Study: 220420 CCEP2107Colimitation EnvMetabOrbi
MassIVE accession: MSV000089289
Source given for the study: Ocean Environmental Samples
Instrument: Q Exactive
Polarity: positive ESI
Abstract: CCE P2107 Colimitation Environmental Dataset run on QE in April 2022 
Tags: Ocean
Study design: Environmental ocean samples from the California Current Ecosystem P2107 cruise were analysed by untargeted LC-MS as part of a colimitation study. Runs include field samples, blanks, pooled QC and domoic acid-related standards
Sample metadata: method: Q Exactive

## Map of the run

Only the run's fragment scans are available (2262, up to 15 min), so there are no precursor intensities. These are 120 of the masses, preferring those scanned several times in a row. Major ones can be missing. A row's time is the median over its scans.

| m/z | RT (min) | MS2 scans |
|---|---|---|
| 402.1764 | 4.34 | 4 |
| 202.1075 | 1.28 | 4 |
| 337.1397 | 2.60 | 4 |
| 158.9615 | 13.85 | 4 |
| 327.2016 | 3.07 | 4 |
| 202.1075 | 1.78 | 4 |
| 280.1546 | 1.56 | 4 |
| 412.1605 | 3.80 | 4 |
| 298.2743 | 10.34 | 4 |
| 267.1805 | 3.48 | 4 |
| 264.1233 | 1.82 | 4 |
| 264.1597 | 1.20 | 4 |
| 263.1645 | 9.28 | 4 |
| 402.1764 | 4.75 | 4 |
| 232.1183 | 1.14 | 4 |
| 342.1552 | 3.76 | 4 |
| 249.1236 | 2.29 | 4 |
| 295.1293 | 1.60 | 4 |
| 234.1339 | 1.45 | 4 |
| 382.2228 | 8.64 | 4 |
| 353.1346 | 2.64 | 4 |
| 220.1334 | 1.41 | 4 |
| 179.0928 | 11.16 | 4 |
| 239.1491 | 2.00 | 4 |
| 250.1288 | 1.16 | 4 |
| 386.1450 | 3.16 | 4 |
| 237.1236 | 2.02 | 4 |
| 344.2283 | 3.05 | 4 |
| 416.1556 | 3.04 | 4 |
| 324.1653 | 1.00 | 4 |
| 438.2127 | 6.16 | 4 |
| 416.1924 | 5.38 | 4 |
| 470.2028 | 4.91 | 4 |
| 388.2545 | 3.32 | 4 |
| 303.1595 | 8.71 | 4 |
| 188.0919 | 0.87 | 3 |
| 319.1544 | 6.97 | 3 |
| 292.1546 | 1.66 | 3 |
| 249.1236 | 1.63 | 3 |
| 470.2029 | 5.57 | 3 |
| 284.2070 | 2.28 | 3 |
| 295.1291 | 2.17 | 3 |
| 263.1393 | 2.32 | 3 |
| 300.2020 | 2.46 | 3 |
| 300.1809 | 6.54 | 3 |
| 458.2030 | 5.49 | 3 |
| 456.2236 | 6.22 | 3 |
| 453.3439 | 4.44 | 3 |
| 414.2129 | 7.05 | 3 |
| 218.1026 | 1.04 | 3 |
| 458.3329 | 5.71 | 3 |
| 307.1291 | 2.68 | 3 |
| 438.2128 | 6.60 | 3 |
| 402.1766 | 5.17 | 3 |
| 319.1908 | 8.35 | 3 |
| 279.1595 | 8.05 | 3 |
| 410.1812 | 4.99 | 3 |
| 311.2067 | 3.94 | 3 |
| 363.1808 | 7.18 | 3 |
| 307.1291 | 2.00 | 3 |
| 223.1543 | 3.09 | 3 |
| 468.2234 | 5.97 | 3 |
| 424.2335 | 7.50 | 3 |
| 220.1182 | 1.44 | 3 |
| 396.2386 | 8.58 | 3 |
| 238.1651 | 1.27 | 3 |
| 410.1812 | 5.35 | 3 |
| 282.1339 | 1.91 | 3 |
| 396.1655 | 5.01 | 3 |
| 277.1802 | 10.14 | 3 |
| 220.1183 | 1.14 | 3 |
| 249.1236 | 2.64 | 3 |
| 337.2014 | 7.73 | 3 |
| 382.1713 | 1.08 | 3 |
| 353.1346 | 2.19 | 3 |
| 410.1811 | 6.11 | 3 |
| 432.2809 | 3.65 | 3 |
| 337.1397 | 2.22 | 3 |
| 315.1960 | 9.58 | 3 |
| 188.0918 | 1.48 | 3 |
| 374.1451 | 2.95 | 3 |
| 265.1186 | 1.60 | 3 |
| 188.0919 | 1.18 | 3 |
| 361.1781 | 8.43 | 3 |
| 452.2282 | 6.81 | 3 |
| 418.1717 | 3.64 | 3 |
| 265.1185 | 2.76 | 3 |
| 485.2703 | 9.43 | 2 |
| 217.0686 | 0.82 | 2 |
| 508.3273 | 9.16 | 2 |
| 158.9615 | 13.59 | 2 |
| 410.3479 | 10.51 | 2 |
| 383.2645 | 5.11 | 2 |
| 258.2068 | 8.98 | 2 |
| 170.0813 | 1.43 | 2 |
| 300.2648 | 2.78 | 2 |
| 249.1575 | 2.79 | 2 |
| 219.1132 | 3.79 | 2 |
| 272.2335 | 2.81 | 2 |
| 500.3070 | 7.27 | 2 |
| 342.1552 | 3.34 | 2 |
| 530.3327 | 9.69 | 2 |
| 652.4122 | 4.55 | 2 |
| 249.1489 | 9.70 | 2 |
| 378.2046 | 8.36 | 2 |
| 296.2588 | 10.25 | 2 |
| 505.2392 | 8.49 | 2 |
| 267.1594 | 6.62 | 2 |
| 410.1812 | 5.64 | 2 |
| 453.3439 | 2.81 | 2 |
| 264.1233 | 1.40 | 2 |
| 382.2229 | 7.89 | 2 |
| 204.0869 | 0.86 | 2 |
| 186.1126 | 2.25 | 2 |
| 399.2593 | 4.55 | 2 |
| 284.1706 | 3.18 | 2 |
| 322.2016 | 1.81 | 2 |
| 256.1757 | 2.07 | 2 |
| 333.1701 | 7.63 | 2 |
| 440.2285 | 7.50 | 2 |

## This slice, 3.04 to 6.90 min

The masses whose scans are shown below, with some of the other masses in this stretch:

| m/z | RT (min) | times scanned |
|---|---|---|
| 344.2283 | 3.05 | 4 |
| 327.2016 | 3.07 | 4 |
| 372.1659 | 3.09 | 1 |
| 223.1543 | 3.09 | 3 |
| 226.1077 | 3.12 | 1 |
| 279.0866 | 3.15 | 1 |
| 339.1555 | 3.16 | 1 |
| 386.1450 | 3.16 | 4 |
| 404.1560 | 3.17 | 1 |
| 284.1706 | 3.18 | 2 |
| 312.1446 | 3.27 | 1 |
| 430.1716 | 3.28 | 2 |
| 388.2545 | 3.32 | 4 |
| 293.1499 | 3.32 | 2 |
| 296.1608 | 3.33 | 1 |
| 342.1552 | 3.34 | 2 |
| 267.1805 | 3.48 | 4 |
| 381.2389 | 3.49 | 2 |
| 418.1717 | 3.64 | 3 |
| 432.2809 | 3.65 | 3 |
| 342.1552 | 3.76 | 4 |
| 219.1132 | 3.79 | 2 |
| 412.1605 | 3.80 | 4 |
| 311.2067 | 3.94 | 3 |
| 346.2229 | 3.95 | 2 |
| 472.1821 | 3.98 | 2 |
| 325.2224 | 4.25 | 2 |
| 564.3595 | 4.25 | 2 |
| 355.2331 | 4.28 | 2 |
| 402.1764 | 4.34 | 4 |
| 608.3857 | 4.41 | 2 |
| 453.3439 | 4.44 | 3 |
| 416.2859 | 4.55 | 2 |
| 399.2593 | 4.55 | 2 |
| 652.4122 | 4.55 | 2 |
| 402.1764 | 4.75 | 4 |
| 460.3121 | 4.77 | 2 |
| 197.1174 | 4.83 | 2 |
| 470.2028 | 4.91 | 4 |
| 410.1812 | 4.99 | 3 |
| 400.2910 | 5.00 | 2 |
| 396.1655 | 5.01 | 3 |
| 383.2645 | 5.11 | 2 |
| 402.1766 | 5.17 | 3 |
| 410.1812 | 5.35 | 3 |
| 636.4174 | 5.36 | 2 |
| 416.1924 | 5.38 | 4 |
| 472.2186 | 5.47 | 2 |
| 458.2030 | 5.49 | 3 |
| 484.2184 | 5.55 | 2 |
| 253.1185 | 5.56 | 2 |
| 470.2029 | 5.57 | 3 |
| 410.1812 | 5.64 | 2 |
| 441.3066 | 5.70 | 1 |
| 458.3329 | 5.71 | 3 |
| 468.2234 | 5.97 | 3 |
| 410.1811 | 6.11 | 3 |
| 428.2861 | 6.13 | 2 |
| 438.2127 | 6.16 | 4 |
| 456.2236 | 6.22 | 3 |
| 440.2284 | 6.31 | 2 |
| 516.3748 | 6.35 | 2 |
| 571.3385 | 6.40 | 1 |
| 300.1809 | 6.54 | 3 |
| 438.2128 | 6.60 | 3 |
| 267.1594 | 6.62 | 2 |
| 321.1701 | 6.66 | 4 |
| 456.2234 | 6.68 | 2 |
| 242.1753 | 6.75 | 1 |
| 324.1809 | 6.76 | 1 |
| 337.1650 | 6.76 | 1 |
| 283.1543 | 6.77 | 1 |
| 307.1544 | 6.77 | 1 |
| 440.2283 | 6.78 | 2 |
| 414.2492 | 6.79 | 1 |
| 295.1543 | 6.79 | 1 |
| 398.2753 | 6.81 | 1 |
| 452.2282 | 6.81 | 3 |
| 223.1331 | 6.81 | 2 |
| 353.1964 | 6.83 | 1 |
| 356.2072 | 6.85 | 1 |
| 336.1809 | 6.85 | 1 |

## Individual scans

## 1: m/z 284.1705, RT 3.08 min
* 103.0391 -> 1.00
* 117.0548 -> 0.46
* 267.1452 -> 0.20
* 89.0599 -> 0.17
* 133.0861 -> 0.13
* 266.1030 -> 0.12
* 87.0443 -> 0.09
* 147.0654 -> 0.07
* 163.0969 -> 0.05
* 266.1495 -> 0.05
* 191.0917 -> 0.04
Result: Likely formula C11H22O7 ([M+NH4]+, ion C11H26NO7+). (p = 0.99).
Peak formulas, by exact mass:
  87.0443 C4H7O2+
  89.0599 C4H9O2+ (C7H17NO5 lost)
  103.0391 C4H7O3+
  117.0548 C5H9O3+
  133.0861 C6H13O3+ (C5H13NO4 lost)
  147.0654 C6H11O4+
  163.0969 C7H15O4+ (C4H11NO3 lost)
  191.0917 C8H15O5+

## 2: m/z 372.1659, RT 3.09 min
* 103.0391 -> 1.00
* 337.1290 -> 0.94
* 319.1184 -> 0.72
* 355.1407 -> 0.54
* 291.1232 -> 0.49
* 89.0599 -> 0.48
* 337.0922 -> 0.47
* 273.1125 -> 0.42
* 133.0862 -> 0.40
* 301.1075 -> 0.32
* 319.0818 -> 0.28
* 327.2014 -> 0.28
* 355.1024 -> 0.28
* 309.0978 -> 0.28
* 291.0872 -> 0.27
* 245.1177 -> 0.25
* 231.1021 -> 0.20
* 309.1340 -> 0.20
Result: Likely formula C17H22O8 ([M+NH4]+, ion C17H26NO8+). (p = 0.99).
Peak formulas, by exact mass:
  89.0599 C4H9O2+
  103.0391 C4H7O3+
  133.0862 C6H13O3+
  231.1021 C14H15O3+
  245.1177 C15H17O3+
  273.1125 C16H17O4+
  291.0872 C15H15O6+
  291.1232 C16H19O5+
  301.1075 C17H17O5+
  309.0978 C15H17O7+
  309.1340 C16H21O6+ (CH5NO2 lost)
  319.1184 C17H19O6+ (2 H2O + NH3 lost)
  337.1290 C17H21O7+ (H2O + NH3 lost)

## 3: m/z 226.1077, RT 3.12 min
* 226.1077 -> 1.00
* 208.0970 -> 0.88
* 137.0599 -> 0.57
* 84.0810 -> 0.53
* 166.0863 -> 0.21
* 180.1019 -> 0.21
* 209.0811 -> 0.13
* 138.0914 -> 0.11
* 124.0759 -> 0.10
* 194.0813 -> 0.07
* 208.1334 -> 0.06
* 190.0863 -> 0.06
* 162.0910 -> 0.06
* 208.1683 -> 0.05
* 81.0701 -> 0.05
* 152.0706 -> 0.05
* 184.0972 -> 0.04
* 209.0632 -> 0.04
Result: Likely formula C11H15NO4 ([M+H]+, ion C11H16NO4+). (p = 0.88).
Peak formulas, by exact mass:
  81.0701 C6H9+ (C5H7NO4 lost)
  84.0810 C5H10N+ (C6H6O4 lost)
  124.0759 C7H10NO+ (C4H6O3 lost)
  137.0599 C8H9O2+ (C3H7NO2 lost)
  138.0914 C8H12NO+ (C3H4O3 lost)
  152.0706 C8H10NO2+ (C3H6O2 lost)
  162.0910 C10H12NO+ (CH2O2 + H2O lost)
  166.0863 C9H12NO2+ (C2H4O2 lost)
  180.1019 C10H14NO2+ (CH2O2 lost)
  184.0972 C9H14NO3+ (C2H2O lost)
  190.0863 C11H12NO2+ (2 H2O lost)
  194.0813 C10H12NO3+ (CH4O lost)
  208.0970 C11H14NO3+ (H2O lost)
  209.0811 C11H13O4+ (NH3 lost)
  226.1077 C11H16NO4+ precursor

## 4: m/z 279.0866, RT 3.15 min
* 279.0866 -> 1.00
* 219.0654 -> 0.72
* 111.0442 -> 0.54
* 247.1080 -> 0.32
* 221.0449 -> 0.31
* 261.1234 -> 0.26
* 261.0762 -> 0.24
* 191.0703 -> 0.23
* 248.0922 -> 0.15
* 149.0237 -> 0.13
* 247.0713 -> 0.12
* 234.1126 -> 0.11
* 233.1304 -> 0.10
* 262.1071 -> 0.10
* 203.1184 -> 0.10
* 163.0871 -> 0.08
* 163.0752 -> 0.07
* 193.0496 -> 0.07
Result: The ion is C14H15O6+. (p = 1.00).
Peak formulas, by exact mass:
  111.0442 C6H7O2+ (C8H8O4 lost)
  149.0237 C8H5O3+ (C6H10O3 lost)
  163.0752 C10H11O2+ (C4H4O4 lost)
  191.0703 C11H11O3+ (C3H4O3 lost)
  193.0496 C10H9O4+ (C4H6O2 lost)
  219.0654 C12H11O4+ (C2H4O2 lost)
  221.0449 C11H9O5+ (C3H6O lost)
  261.0762 C14H13O5+ (H2O lost)
  279.0866 C14H15O6+ precursor

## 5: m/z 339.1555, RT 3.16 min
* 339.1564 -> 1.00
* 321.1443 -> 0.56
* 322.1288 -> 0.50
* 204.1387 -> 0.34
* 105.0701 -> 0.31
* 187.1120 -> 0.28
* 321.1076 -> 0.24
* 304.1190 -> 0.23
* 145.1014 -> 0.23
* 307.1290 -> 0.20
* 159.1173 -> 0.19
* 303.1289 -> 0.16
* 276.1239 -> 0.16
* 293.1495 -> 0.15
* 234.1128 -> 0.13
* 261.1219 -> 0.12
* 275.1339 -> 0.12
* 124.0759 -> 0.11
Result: Ion formula probably C16H23N2O6+. (p = 0.53).
Peak formulas, by exact mass:
  105.0701 C8H9+
  124.0759 C7H10NO+
  145.1014 C11H13+ (C5H10N2O6 lost)
  159.1173 C12H15+ (C4H8N2O6 lost)
  187.1120 C13H15O+ (C3H8N2O5 lost)
  204.1387 C13H18NO+ (C3H5NO5 lost)
  234.1128 C13H16NO3+ (C3H7NO3 lost)
  276.1239 C15H18NO4+ (CH5NO2 lost)
  293.1495 C15H21N2O4+ (CH2O2 lost)
  304.1190 C16H18NO5+ (H2O + NH3 lost)
  307.1290 C15H19N2O5+ (CH4O lost)
  321.1443 C16H21N2O5+ (H2O lost)
  322.1288 C16H20NO6+ (NH3 lost)
  339.1564 C16H23N2O6+ precursor

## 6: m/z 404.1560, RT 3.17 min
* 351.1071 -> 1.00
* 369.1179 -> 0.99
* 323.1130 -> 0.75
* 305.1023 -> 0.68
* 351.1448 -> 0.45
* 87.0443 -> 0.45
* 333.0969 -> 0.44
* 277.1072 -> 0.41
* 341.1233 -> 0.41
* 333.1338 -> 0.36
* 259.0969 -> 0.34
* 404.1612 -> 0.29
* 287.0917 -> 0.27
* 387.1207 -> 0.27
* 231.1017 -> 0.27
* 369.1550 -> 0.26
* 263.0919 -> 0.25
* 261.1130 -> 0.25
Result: Likely formula C17H22O10 ([M+NH4]+, ion C17H26NO10+). (p = 0.92).
Peak formulas, by exact mass:
  87.0443 C4H7O2+
  231.1017 C14H15O3+
  259.0969 C15H15O4+
  261.1130 C15H17O4+
  263.0919 C14H15O5+
  277.1072 C15H17O5+
  287.0917 C16H15O5+
  305.1023 C16H17O6+
  323.1130 C16H19O7+
  333.0969 C17H17O7+
  341.1233 C16H21O8+ (CH5NO2 lost)
  351.1071 C17H19O8+ (2 H2O + NH3 lost)
  369.1179 C17H21O9+ (H2O + NH3 lost)

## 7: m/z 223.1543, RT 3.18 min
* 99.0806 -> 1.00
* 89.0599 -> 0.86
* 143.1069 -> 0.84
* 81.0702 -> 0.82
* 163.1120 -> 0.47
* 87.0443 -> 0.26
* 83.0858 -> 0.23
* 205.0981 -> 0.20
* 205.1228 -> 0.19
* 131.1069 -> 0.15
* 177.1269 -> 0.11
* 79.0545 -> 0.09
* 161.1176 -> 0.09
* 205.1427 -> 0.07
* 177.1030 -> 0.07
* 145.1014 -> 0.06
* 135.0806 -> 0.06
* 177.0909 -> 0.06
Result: Likely formula C10H22O5 ([M+H]+, ion C10H23O5+). (p = 0.98).
Peak formulas, by exact mass:
  79.0545 C6H7+
  81.0702 C6H9+
  83.0858 C6H11+
  87.0443 C4H7O2+
  89.0599 C4H9O2+ (C6H14O3 lost)
  99.0806 C6H11O+
  131.1069 C7H15O2+ (C3H8O3 lost)
  135.0806 C9H11O+
  143.1069 C8H15O2+
  161.1176 C8H17O3+ (C2H6O2 lost)
  205.1427 C10H21O4+ (H2O lost)

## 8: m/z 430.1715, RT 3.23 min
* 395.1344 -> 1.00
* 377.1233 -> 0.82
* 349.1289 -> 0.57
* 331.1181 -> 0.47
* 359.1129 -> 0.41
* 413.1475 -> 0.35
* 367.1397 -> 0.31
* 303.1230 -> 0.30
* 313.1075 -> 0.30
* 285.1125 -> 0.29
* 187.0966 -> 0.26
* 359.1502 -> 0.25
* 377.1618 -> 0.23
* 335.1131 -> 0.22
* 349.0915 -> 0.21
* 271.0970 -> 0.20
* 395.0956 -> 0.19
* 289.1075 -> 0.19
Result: Likely formula C19H24O10 ([M+NH4]+, ion C19H28NO10+). (p = 0.96).
Peak formulas, by exact mass:
  187.0966 C9H15O4+
  271.0970 C16H15O4+
  285.1125 C17H17O4+
  289.1075 C16H17O5+
  303.1230 C17H19O5+
  313.1075 C18H17O5+
  331.1181 C18H19O6+
  335.1131 C17H19O7+
  349.0915 C17H17O8+
  349.1289 C18H21O7+
  359.1129 C19H19O7+
  367.1397 C18H23O8+ (CH5NO2 lost)
  377.1233 C19H21O8+ (2 H2O + NH3 lost)
  395.1344 C19H23O9+ (H2O + NH3 lost)

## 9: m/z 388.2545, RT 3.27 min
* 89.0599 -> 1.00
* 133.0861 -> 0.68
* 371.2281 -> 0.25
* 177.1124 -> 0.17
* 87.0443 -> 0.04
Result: Octaethylene glycol, OCCOCCOCCOCCOCCOCCOCCOCCO; C16H34O9, [M+NH4]+. No standard was run. (p = 0.91).
Candidates for C16H34O9 [M+NH4]+, with the chance of each:
  Octaethylene glycol, OCCOCCOCCOCCOCCOCCOCCOCCO: 91%
  not listed: 9%
Peak formulas, by exact mass:
  87.0443 C4H7O2+
  89.0599 C4H9O2+ (piece *CCOCCO)
  133.0861 C6H13O3+ (piece *CCOCCOCCO)
  177.1124 C8H17O4+ (piece *CCOCCOCCOCCO)
  371.2281 C16H35O9+ (NH3 lost)

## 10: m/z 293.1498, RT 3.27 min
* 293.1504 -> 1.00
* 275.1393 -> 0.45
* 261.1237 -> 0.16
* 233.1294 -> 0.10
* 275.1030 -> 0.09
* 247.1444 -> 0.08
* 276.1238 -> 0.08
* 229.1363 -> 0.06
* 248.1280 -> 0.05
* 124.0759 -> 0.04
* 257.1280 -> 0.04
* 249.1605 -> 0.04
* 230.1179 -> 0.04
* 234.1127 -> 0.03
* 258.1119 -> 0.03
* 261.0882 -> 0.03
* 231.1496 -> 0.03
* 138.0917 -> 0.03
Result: The ion is C15H21N2O4+. (p = 1.00).
Peak formulas, by exact mass:
  124.0759 C7H10NO+ (C8H11NO3 lost)
  138.0917 C8H12NO+ (C7H9NO3 lost)
  230.1179 C14H16NO2+ (CH5NO2 lost)
  231.1496 C14H19N2O+ (CH2O3 lost)
  233.1294 C13H17N2O2+ (C2H4O2 lost)
  234.1127 C13H16NO3+ (C2H5NO lost)
  247.1444 C14H19N2O2+ (CH2O2 lost)
  248.1280 C14H18NO3+ (CH3NO lost)
  249.1605 C14H21N2O2+ (CO2 lost)
  257.1280 C15H17N2O2+ (2 H2O lost)
  258.1119 C15H16NO3+ (H2O + NH3 lost)
  261.1237 C14H17N2O3+ (CH4O lost)
  275.1393 C15H19N2O3+ (H2O lost)
  276.1238 C15H18NO4+ (NH3 lost)
  293.1504 C15H21N2O4+ precursor

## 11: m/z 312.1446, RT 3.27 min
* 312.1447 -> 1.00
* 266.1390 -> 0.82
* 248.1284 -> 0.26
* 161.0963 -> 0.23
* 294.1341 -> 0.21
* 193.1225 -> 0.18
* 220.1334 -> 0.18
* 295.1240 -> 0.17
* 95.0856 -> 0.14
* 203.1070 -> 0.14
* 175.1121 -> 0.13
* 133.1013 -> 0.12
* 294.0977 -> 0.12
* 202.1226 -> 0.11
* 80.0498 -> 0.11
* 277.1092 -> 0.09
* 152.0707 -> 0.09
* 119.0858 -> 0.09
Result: Likely formula C15H21NO6 ([M+H]+, ion C15H22NO6+). (p = 1.00).
Candidates for C15H21NO6 [M+H]+, with the chance of each:
  Domoic acid, CC(=CC=CC(C)C(=O)O)C1CNC(C(=O)O)C1CC(=O)O: 11%
  not listed: 89%
Peak formulas, by exact mass:
  80.0498 C5H6N+
  95.0856 C7H11+
  119.0858 C9H11+ (C6H11NO6 lost)
  133.1013 C10H13+ (C5H9NO6 lost)
  152.0707 C8H10NO2+ (C7H12O4 lost)
  161.0963 C11H13O+ (C4H9NO5 lost)
  175.1121 C12H15O+ (C3H7NO5 lost)
  193.1225 C12H17O2+ (C3H5NO4 lost)
  202.1226 C13H16NO+ (C2H6O5 lost)
  203.1070 C13H15O2+ (C2H7NO4 lost)
  220.1334 C13H18NO2+ (C2H4O4 lost)
  248.1284 C14H18NO3+ (CH2O2 + H2O lost)
  266.1390 C14H20NO4+ (CH2O2 lost)
  294.1341 C15H20NO5+ (H2O lost)
  312.1447 C15H22NO6+ precursor

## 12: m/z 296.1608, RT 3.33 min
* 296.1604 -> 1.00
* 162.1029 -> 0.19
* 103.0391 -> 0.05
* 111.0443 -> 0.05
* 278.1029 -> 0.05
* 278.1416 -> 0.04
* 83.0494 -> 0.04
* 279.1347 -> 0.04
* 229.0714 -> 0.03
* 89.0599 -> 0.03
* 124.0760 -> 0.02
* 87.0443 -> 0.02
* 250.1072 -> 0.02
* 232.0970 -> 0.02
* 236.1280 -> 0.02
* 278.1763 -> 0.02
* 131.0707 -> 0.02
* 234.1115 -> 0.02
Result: Ion formula probably C14H22N3O4+. This ion alone may not settle the call. (p = 0.76).
Peak formulas, by exact mass:
  83.0494 C5H7O+
  87.0443 C4H7O2+
  103.0391 C4H7O3+ (C10H15N3O lost)
  111.0443 C6H7O2+ (C8H15N3O2 lost)
  124.0760 C7H10NO+ (C7H12N2O3 lost)
  131.0707 C6H11O3+ (C8H11N3O lost)
  162.1029 C9H12N3+ (C5H10O4 lost)
  232.0970 C13H14NO3+
  236.1280 C13H18NO3+ (CH4N2O lost)
  250.1072 C13H16NO4+ (CH6N2 lost)
  279.1347 C14H19N2O4+ (NH3 lost)
  296.1604 C14H22N3O4+ precursor

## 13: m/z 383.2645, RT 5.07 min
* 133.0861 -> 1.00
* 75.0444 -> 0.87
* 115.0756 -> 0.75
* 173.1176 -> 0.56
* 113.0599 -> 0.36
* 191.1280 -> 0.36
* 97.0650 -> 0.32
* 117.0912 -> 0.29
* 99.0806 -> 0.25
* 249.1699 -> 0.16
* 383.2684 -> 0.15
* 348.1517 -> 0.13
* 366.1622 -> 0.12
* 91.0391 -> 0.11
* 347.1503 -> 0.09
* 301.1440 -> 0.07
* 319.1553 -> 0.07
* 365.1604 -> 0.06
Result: Likely formula C18H38O8 ([M+H]+, ion C18H39O8+). (p = 0.92).
Peak formulas, by exact mass:
  75.0444 C3H7O2+
  91.0391 C3H7O3+
  97.0650 C6H9O+
  99.0806 C6H11O+
  113.0599 C6H9O2+
  115.0756 C6H11O2+
  117.0912 C6H13O2+
  133.0861 C6H13O3+
  173.1176 C9H17O3+
  191.1280 C9H19O4+ (C9H20O4 lost)
  249.1699 C12H25O5+ (C6H14O3 lost)
  383.2684 C18H39O8+ precursor

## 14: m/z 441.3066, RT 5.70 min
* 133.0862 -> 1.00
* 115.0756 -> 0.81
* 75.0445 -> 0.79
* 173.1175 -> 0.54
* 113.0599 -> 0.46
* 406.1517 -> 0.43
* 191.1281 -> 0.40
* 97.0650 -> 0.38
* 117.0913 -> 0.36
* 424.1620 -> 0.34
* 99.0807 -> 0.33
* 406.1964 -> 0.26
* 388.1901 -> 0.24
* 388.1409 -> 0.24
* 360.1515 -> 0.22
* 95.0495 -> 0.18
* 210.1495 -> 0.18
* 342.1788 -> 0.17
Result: Likely formula C21H44O9 ([M+H]+, ion C21H45O9+). (p = 0.95).
Peak formulas, by exact mass:
  75.0445 C3H7O2+
  95.0495 C6H7O+
  97.0650 C6H9O+
  99.0807 C6H11O+
  113.0599 C6H9O2+
  115.0756 C6H11O2+
  117.0913 C6H13O2+
  133.0862 C6H13O3+
  173.1175 C9H17O3+
  191.1281 C9H19O4+

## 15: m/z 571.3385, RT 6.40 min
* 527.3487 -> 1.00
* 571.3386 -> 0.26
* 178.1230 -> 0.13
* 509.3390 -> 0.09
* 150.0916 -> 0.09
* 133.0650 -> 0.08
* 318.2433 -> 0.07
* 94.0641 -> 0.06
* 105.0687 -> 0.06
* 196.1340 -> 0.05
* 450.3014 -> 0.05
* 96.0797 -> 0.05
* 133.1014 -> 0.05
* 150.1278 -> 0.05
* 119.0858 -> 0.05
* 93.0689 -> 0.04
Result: Likely formula C32H46N2O7 ([M+H]+, ion C32H47N2O7+). (p = 0.90).
Peak formulas, by exact mass:
  119.0858 C9H11+
  133.0650 C9H9O+
  133.1014 C10H13+
  150.0916 C9H12NO+
  150.1278 C10H16N+
  178.1230 C11H16NO+
  196.1340 C11H18NO2+
  318.2433 C20H32NO2+
  450.3014 C29H40NO3+ (C3H7NO4 lost)
  509.3390 C31H45N2O4+ (CH2O3 lost)
  527.3487 C31H47N2O5+ (CO2 lost)
  571.3386 C32H47N2O7+ precursor

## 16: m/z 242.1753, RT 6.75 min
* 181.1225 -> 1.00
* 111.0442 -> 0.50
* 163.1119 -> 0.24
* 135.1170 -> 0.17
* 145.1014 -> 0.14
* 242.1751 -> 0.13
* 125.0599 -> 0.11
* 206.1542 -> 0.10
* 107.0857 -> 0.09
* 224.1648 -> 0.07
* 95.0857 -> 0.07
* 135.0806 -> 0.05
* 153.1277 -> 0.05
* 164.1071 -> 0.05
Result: The ion is C13H24NO3+. (p = 1.00).
Peak formulas, by exact mass:
  95.0857 C7H11+ (C6H13NO3 lost)
  107.0857 C8H11+ (C5H13NO3 lost)
  111.0442 C6H7O2+ (C7H17NO lost)
  125.0599 C7H9O2+ (C6H15NO lost)
  135.1170 C10H15+ (C3H9NO3 lost)
  145.1014 C11H13+
  153.1277 C10H17O+ (C3H7NO2 lost)
  163.1119 C11H15O+
  164.1071 C10H14NO+
  181.1225 C11H17O2+ (C2H7NO lost)
  206.1542 C13H20NO+ (2 H2O lost)
  224.1648 C13H22NO2+ (H2O lost)
  242.1751 C13H24NO3+ precursor

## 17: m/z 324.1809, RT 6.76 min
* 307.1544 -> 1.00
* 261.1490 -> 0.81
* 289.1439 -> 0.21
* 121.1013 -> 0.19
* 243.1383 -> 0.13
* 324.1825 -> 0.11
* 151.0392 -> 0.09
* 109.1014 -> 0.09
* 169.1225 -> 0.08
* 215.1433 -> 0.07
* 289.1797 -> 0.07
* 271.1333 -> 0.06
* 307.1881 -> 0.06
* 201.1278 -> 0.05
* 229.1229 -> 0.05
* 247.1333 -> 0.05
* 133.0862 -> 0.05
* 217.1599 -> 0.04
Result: Likely formula C17H22O5 ([M+NH4]+, ion C17H26NO5+). (p = 0.98).
Peak formulas, by exact mass:
  109.1014 C8H13+
  121.1013 C9H13+
  151.0392 C8H7O3+ (C9H19NO2 lost)
  169.1225 C10H17O2+ (C7H9NO3 lost)
  201.1278 C14H17O+ (C3H9NO4 lost)
  215.1433 C15H19O+ (C2H7NO4 lost)
  217.1599 C15H21O+ (C2H5NO4 lost)
  229.1229 C15H17O2+
  243.1383 C16H19O2+
  247.1333 C15H19O3+ (C2H7NO2 lost)
  261.1490 C16H21O3+ (CH5NO2 lost)
  271.1333 C17H19O3+ (2 H2O + NH3 lost)
  289.1439 C17H21O4+ (H2O + NH3 lost)
  307.1544 C17H23O5+ (NH3 lost)
  324.1825 C17H26NO5+ precursor

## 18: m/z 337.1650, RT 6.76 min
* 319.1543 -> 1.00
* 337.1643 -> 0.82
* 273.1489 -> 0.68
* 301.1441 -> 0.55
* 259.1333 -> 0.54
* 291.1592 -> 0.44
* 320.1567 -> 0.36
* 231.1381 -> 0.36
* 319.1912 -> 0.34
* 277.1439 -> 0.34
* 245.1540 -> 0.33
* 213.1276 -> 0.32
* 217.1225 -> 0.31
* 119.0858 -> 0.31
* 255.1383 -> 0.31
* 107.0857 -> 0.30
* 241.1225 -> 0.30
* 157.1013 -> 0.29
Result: The ion is C18H25O6+. (p = 1.00).
Peak formulas, by exact mass:
  107.0857 C8H11+
  119.0858 C9H11+
  157.1013 C12H13+ (C6H12O6 lost)
  213.1276 C15H17O+ (C3H8O5 lost)
  217.1225 C14H17O2+ (C4H8O4 lost)
  231.1381 C15H19O2+ (C3H6O4 lost)
  241.1225 C16H17O2+
  245.1540 C16H21O2+ (C2H4O4 lost)
  255.1383 C17H19O2+
  259.1333 C16H19O3+ (C2H6O3 lost)
  273.1489 C17H21O3+ (CH2O2 + H2O lost)
  277.1439 C16H21O4+ (C2H4O2 lost)
  291.1592 C17H23O4+ (CH2O2 lost)
  301.1441 C18H21O4+ (2 H2O lost)
  319.1543 C18H23O5+ (H2O lost)
  337.1643 C18H25O6+ precursor

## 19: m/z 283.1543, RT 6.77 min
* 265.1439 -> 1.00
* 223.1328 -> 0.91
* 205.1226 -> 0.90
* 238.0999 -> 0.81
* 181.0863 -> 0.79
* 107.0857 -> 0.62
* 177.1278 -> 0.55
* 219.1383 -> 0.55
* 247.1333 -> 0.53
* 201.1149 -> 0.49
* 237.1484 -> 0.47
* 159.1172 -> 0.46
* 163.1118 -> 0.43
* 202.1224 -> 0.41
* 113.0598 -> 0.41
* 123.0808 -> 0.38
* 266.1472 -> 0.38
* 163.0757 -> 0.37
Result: The ion is C15H23O5+. (p = 1.00).
Peak formulas, by exact mass:
  107.0857 C8H11+ (C7H12O5 lost)
  113.0598 C6H9O2+ (C9H14O3 lost)
  123.0808 C8H11O+ (C7H12O4 lost)
  159.1172 C12H15+ (C3H8O5 lost)
  163.0757 C10H11O2+ (C5H12O3 lost)
  163.1118 C11H15O+ (C4H8O4 lost)
  177.1278 C12H17O+ (C3H6O4 lost)
  181.0863 C10H13O3+ (C5H10O2 lost)
  205.1226 C13H17O2+ (C2H6O3 lost)
  219.1383 C14H19O2+ (CH2O2 + H2O lost)
  223.1328 C13H19O3+ (C2H4O2 lost)
  237.1484 C14H21O3+ (CH2O2 lost)
  247.1333 C15H19O3+ (2 H2O lost)
  265.1439 C15H21O4+ (H2O lost)

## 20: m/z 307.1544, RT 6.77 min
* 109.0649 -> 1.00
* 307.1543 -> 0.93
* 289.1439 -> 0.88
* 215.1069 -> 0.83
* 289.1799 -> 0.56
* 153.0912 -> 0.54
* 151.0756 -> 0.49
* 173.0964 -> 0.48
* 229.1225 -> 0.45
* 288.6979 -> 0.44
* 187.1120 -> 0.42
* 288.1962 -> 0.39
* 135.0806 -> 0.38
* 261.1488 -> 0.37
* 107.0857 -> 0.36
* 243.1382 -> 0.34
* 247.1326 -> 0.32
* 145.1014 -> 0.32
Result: Elutes with scan 17, and the two masses fit one molecule, C17H22O5, as [M+NH4]+ there and [M+H]+ here. That would make the ion C17H23O5+.
Peak formulas, by exact mass:
  107.0857 C8H11+
  109.0649 C7H9O+ (C10H14O4 lost)
  135.0806 C9H11O+ (C8H12O4 lost)
  145.1014 C11H13+ (C6H10O5 lost)
  151.0756 C9H11O2+ (C8H12O3 lost)
  153.0912 C9H13O2+ (C8H10O3 lost)
  173.0964 C12H13O+ (C5H10O4 lost)
  187.1120 C13H15O+ (C4H8O4 lost)
  215.1069 C14H15O2+ (C3H8O3 lost)
  229.1225 C15H17O2+ (C2H6O3 lost)
  243.1382 C16H19O2+ (CH2O2 + H2O lost)
  247.1326 C15H19O3+ (C2H4O2 lost)
  261.1488 C16H21O3+ (CH2O2 lost)
  289.1439 C17H21O4+ (H2O lost)
  307.1543 C17H23O5+ precursor

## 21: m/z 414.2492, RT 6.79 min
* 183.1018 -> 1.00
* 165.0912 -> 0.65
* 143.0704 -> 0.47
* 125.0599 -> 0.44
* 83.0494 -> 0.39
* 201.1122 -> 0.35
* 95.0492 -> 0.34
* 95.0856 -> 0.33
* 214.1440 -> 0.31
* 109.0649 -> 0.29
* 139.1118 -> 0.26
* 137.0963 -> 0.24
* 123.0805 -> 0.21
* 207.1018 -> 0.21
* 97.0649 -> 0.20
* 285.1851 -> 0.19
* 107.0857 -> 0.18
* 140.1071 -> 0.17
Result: The ion is C21H36NO7+. (p = 1.00).
Peak formulas, by exact mass:
  83.0494 C5H7O+
  95.0492 C6H7O+
  95.0856 C7H11+
  97.0649 C6H9O+
  107.0857 C8H11+
  109.0649 C7H9O+
  123.0805 C8H11O+
  125.0599 C7H9O2+
  137.0963 C9H13O+
  139.1118 C9H15O+
  140.1071 C8H14NO+
  143.0704 C7H11O3+
  165.0912 C10H13O2+
  183.1018 C10H15O3+
  201.1122 C10H17O4+
  207.1018 C12H15O3+
  214.1440 C11H20NO3+
  285.1851 C19H25O2+

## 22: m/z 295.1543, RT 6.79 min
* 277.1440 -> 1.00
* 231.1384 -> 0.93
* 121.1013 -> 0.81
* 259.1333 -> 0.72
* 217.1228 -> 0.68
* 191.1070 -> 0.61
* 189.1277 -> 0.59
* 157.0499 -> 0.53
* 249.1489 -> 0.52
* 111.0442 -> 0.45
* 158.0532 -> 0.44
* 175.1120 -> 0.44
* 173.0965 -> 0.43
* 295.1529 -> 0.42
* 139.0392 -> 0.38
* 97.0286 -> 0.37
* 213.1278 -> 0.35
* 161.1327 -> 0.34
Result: Likely formula C16H22O5 ([M+H]+, ion C16H23O5+). (p = 0.87).
Peak formulas, by exact mass:
  97.0286 C5H5O2+ (C11H18O3 lost)
  111.0442 C6H7O2+ (C10H16O3 lost)
  121.1013 C9H13+ (C7H10O5 lost)
  139.0392 C7H7O3+ (C9H16O2 lost)
  157.0499 C7H9O4+ (C9H14O lost)
  161.1327 C12H17+ (C4H6O5 lost)
  173.0965 C12H13O+ (C4H10O4 lost)
  175.1120 C12H15O+ (C4H8O4 lost)
  189.1277 C13H17O+ (C3H6O4 lost)
  191.1070 C12H15O2+ (C4H8O3 lost)
  213.1278 C15H17O+
  217.1228 C14H17O2+ (C2H6O3 lost)
  231.1384 C15H19O2+ (CH2O2 + H2O lost)
  249.1489 C15H21O3+ (CH2O2 lost)
  259.1333 C16H19O3+ (2 H2O lost)
  277.1440 C16H21O4+ (H2O lost)
  295.1529 C16H23O5+ precursor

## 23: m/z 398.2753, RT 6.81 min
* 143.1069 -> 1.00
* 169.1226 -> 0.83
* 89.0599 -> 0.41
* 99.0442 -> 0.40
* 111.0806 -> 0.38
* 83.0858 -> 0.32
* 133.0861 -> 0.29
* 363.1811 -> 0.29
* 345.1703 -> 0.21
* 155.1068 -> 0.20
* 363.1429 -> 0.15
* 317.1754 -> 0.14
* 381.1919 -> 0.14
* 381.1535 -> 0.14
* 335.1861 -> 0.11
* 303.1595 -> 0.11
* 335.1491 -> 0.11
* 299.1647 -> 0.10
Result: Likely formula C18H36O8 ([M+NH4]+, ion C18H40NO8+). (p = 0.98).
Peak formulas, by exact mass:
  83.0858 C6H11+
  89.0599 C4H9O2+
  99.0442 C5H7O2+
  111.0806 C7H11O+
  133.0861 C6H13O3+
  143.1069 C8H15O2+
  155.1068 C9H15O2+
  169.1226 C10H17O2+

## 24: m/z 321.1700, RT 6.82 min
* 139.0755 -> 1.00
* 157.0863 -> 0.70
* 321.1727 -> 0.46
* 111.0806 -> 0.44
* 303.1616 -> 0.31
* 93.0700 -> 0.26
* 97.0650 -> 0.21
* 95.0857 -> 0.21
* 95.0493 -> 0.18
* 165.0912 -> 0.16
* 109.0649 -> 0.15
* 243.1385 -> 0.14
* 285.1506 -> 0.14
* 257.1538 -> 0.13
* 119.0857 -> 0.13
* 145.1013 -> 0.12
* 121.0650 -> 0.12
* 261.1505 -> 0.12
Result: The ion is C18H25O5+. (p = 1.00).
Peak formulas, by exact mass:
  93.0700 C7H9+
  95.0493 C6H7O+
  95.0857 C7H11+
  97.0650 C6H9O+
  109.0649 C7H9O+
  111.0806 C7H11O+
  119.0857 C9H11+
  121.0650 C8H9O+
  139.0755 C8H11O2+ (C10H14O3 lost)
  145.1013 C11H13+ (C7H12O5 lost)
  157.0863 C8H13O3+ (C10H12O2 lost)
  165.0912 C10H13O2+ (C8H12O3 lost)
  243.1385 C16H19O2+ (C2H6O3 lost)
  257.1538 C17H21O2+ (CH2O2 + H2O lost)
  321.1727 C18H25O5+ precursor

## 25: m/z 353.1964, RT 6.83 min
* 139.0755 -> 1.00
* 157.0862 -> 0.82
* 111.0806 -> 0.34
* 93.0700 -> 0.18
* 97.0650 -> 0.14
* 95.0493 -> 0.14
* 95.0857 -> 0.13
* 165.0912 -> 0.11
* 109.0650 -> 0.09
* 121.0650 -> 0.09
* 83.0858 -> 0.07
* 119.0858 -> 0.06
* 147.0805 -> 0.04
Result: The ion is C19H29O6+. (p = 1.00).
Peak formulas, by exact mass:
  83.0858 C6H11+
  93.0700 C7H9+
  95.0493 C6H7O+
  95.0857 C7H11+
  97.0650 C6H9O+
  109.0650 C7H9O+
  111.0806 C7H11O+
  119.0858 C9H11+
  121.0650 C8H9O+
  139.0755 C8H11O2+
  147.0805 C10H11O+
  157.0862 C8H13O3+ (C11H16O3 lost)
  165.0912 C10H13O2+ (C9H16O4 lost)

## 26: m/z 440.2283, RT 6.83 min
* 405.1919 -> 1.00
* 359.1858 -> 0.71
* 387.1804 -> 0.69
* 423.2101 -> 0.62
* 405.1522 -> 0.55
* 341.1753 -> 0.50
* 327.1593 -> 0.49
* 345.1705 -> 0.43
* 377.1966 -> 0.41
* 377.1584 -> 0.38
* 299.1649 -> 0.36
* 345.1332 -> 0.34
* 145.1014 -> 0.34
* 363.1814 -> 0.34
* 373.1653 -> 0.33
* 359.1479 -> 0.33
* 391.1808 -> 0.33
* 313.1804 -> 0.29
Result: Likely formula C22H30O8 ([M+NH4]+, ion C22H34NO8+). (p = 0.97).
Peak formulas, by exact mass:
  145.1014 C11H13+
  299.1649 C19H23O3+
  313.1804 C20H25O3+
  327.1593 C20H23O4+
  341.1753 C21H25O4+
  345.1332 C19H21O6+
  345.1705 C20H25O5+
  359.1858 C21H27O5+
  363.1814 C20H27O6+ (C2H7NO2 lost)
  373.1653 C21H25O6+
  377.1966 C21H29O6+ (CH5NO2 lost)
  387.1804 C22H27O6+ (2 H2O + NH3 lost)
  405.1919 C22H29O7+ (H2O + NH3 lost)

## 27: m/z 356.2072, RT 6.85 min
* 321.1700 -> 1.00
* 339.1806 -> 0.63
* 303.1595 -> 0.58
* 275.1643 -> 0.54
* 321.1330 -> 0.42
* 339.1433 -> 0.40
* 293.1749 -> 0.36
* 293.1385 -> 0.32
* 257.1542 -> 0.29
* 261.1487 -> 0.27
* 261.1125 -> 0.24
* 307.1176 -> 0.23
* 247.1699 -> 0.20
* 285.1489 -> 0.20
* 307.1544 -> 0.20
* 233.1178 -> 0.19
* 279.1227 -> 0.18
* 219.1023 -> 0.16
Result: Likely formula C18H26O6 ([M+NH4]+, ion C18H30NO6+). (p = 0.99).
Peak formulas, by exact mass:
  247.1699 C16H23O2+ (C2H7NO4 lost)
  257.1542 C17H21O2+
  261.1125 C15H17O4+
  261.1487 C16H21O3+
  275.1643 C17H23O3+
  279.1227 C15H19O5+
  285.1489 C18H21O3+
  293.1385 C16H21O5+
  293.1749 C17H25O4+ (CH5NO2 lost)
  303.1595 C18H23O4+ (2 H2O + NH3 lost)
  307.1544 C17H23O5+
  321.1700 C18H25O5+ (H2O + NH3 lost)
  339.1806 C18H27O6+ (NH3 lost)

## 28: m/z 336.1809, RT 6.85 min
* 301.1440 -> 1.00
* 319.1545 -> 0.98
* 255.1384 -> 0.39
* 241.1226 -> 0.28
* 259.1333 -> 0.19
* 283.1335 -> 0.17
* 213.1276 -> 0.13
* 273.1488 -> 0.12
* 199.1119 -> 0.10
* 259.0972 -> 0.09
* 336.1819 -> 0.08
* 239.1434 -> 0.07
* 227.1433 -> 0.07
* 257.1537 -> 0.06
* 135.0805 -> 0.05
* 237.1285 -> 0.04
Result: Likely formula C18H22O5 ([M+NH4]+, ion C18H26NO5+). (p = 0.99).
Peak formulas, by exact mass:
  135.0805 C9H11O+
  199.1119 C14H15O+ (C4H11NO4 lost)
  213.1276 C15H17O+ (C3H9NO4 lost)
  227.1433 C16H19O+ (C2H7NO4 lost)
  237.1285 C17H17O+
  239.1434 C17H19O+
  241.1226 C16H17O2+
  255.1384 C17H19O2+
  257.1537 C17H21O2+ (CH5NO3 lost)
  259.0972 C15H15O4+
  259.1333 C16H19O3+ (C2H7NO2 lost)
  273.1488 C17H21O3+ (CH5NO2 lost)
  283.1335 C18H19O3+ (2 H2O + NH3 lost)
  301.1440 C18H21O4+ (H2O + NH3 lost)
  319.1545 C18H23O5+ (NH3 lost)
  336.1819 C18H26NO5+ precursor

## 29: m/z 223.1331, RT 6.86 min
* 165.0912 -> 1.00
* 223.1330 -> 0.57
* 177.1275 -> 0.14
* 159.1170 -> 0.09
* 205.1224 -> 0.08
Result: Likely formula C13H18O3 ([M+H]+, ion C13H19O3+). (p = 0.90).
Peak formulas, by exact mass:
  159.1170 C12H15+ (CH2O2 + H2O lost)
  165.0912 C10H13O2+ (C3H6O lost)
  177.1275 C12H17O+ (CH2O2 lost)
  205.1224 C13H17O2+ (H2O lost)
  223.1330 C13H19O3+ precursor

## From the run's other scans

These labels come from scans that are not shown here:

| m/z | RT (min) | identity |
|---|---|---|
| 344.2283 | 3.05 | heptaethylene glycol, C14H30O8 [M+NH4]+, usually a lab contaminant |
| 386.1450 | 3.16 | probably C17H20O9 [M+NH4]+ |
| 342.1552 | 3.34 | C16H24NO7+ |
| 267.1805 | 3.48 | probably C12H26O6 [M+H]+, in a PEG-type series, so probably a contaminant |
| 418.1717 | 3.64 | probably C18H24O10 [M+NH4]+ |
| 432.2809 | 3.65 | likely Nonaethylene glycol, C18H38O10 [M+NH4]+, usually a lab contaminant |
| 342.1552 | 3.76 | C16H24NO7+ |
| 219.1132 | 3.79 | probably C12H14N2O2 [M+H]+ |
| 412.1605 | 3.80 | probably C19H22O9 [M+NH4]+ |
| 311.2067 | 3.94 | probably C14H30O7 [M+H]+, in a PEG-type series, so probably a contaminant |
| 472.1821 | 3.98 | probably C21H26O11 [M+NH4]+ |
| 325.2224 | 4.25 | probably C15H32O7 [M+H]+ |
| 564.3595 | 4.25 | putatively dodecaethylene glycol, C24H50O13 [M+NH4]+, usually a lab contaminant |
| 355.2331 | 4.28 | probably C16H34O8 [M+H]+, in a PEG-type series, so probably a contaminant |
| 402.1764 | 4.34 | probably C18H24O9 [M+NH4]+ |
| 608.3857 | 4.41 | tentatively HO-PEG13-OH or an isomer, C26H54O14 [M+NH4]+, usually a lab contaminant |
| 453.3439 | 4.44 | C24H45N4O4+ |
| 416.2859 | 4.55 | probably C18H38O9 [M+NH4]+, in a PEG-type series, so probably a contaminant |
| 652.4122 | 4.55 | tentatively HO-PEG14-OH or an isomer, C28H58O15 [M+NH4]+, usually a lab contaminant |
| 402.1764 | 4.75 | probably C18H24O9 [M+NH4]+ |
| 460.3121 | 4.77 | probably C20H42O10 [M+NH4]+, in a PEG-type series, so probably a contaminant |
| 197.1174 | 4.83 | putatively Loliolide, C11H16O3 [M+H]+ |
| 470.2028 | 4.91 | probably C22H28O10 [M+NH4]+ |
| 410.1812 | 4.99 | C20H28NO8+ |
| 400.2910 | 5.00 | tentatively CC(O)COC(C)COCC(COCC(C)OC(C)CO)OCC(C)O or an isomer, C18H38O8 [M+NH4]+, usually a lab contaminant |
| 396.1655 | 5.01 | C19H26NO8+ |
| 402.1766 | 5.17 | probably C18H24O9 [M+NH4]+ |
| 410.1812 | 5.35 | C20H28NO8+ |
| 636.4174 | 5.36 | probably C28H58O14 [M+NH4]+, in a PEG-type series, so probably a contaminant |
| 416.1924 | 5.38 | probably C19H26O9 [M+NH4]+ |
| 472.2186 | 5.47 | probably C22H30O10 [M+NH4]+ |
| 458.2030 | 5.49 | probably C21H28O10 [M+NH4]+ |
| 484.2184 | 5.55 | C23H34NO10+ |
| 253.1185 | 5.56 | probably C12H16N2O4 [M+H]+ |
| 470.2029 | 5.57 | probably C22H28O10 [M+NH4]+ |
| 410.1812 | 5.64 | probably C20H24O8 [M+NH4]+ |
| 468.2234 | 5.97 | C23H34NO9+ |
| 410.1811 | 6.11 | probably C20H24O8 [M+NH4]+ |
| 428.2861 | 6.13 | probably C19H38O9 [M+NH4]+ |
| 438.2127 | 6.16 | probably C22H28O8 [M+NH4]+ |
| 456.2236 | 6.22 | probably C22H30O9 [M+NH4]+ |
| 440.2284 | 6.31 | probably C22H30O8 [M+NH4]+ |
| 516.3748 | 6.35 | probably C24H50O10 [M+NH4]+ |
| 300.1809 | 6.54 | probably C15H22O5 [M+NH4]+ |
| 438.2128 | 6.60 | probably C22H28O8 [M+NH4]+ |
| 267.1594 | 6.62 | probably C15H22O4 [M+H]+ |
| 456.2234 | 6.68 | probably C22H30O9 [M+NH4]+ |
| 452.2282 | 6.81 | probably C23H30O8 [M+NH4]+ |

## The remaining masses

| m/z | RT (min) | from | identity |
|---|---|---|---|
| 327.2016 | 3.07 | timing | probably [M+H]+ of the molecule that gives 344.2283 (heptaethylene glycol), usually a lab contaminant |
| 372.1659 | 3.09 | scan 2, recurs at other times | probably C17H22O8 [M+NH4]+ (perhaps background, or a peak's tail) |
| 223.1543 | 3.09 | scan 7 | probably C10H22O5 [M+H]+, in a PEG-type series, so probably a contaminant |
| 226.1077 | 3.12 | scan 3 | probably C11H15NO4 [M+H]+ |
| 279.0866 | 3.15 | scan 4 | C14H15O6+ |
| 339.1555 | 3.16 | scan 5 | tentatively C16H23N2O6+ |
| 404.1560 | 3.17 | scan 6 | probably C17H22O10 [M+NH4]+ |
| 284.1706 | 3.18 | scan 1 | probably C11H22O7 [M+NH4]+, in a PEG-type series, so probably a contaminant |
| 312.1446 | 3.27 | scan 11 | probably C15H21NO6 [M+H]+ |
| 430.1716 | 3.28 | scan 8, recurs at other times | probably C19H24O10 [M+NH4]+ (perhaps background, or a peak's tail) |
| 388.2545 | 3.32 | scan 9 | Octaethylene glycol, C16H34O9 [M+NH4]+, usually a lab contaminant |
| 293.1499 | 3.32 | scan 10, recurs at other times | C15H21N2O4+ (perhaps background, or a peak's tail) |
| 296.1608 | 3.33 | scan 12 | tentatively C14H22N3O4+ |
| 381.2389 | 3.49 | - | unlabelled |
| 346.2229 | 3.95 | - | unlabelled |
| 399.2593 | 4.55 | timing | probably [M+H]+ of the molecule that gives 416.2859 (C18H38O9), in a PEG-type series, so probably a contaminant |
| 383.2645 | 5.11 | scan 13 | probably C18H38O8 [M+H]+ |
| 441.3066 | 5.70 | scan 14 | probably C21H44O9 [M+H]+ |
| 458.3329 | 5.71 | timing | probably [M+NH4]+ of the molecule that gives 441.3066 (C21H44O9) |
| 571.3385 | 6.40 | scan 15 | probably C32H46N2O7 [M+H]+ |
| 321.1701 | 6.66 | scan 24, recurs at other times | C18H25O5+ (perhaps background, or a peak's tail) |
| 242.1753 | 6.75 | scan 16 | C13H24NO3+ |
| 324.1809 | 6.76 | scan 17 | probably C17H22O5 [M+NH4]+ |
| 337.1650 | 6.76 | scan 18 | C18H25O6+ |
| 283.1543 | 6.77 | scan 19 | C15H23O5+ |
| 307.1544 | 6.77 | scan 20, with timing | probably [M+H]+ of the molecule that gives 324.1809 (C17H22O5) |
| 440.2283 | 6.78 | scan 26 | probably C22H30O8 [M+NH4]+ |
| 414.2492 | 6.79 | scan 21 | C21H36NO7+ |
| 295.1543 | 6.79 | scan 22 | probably C16H22O5 [M+H]+ |
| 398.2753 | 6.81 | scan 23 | probably C18H36O8 [M+NH4]+ |
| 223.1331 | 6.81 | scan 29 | probably C13H18O3 [M+H]+ |
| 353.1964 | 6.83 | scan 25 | C19H29O6+ |
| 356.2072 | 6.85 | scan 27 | probably C18H26O6 [M+NH4]+ |
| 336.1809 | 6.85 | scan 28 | probably C18H22O5 [M+NH4]+ |

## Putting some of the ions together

- At 3.05 min, 2 masses probably come from one molecule, heptaethylene glycol (C14H30O8), usually a lab contaminant: 344.2283 [M+NH4]+ and 327.2016 [M+H]+.
- At 4.55 min, 2 masses probably come from one molecule, C18H38O9, in a PEG-type series, so probably a contaminant: 416.2859 [M+NH4]+ and 399.2593 [M+H]+.
- At 5.70 min, 2 masses probably come from one molecule, C21H44O9: 441.3066 [M+H]+ and 458.3329 [M+NH4]+.
- At 6.76 min, 2 masses probably come from one molecule, C17H22O5: 324.1809 [M+NH4]+ and 307.1544 [M+H]+.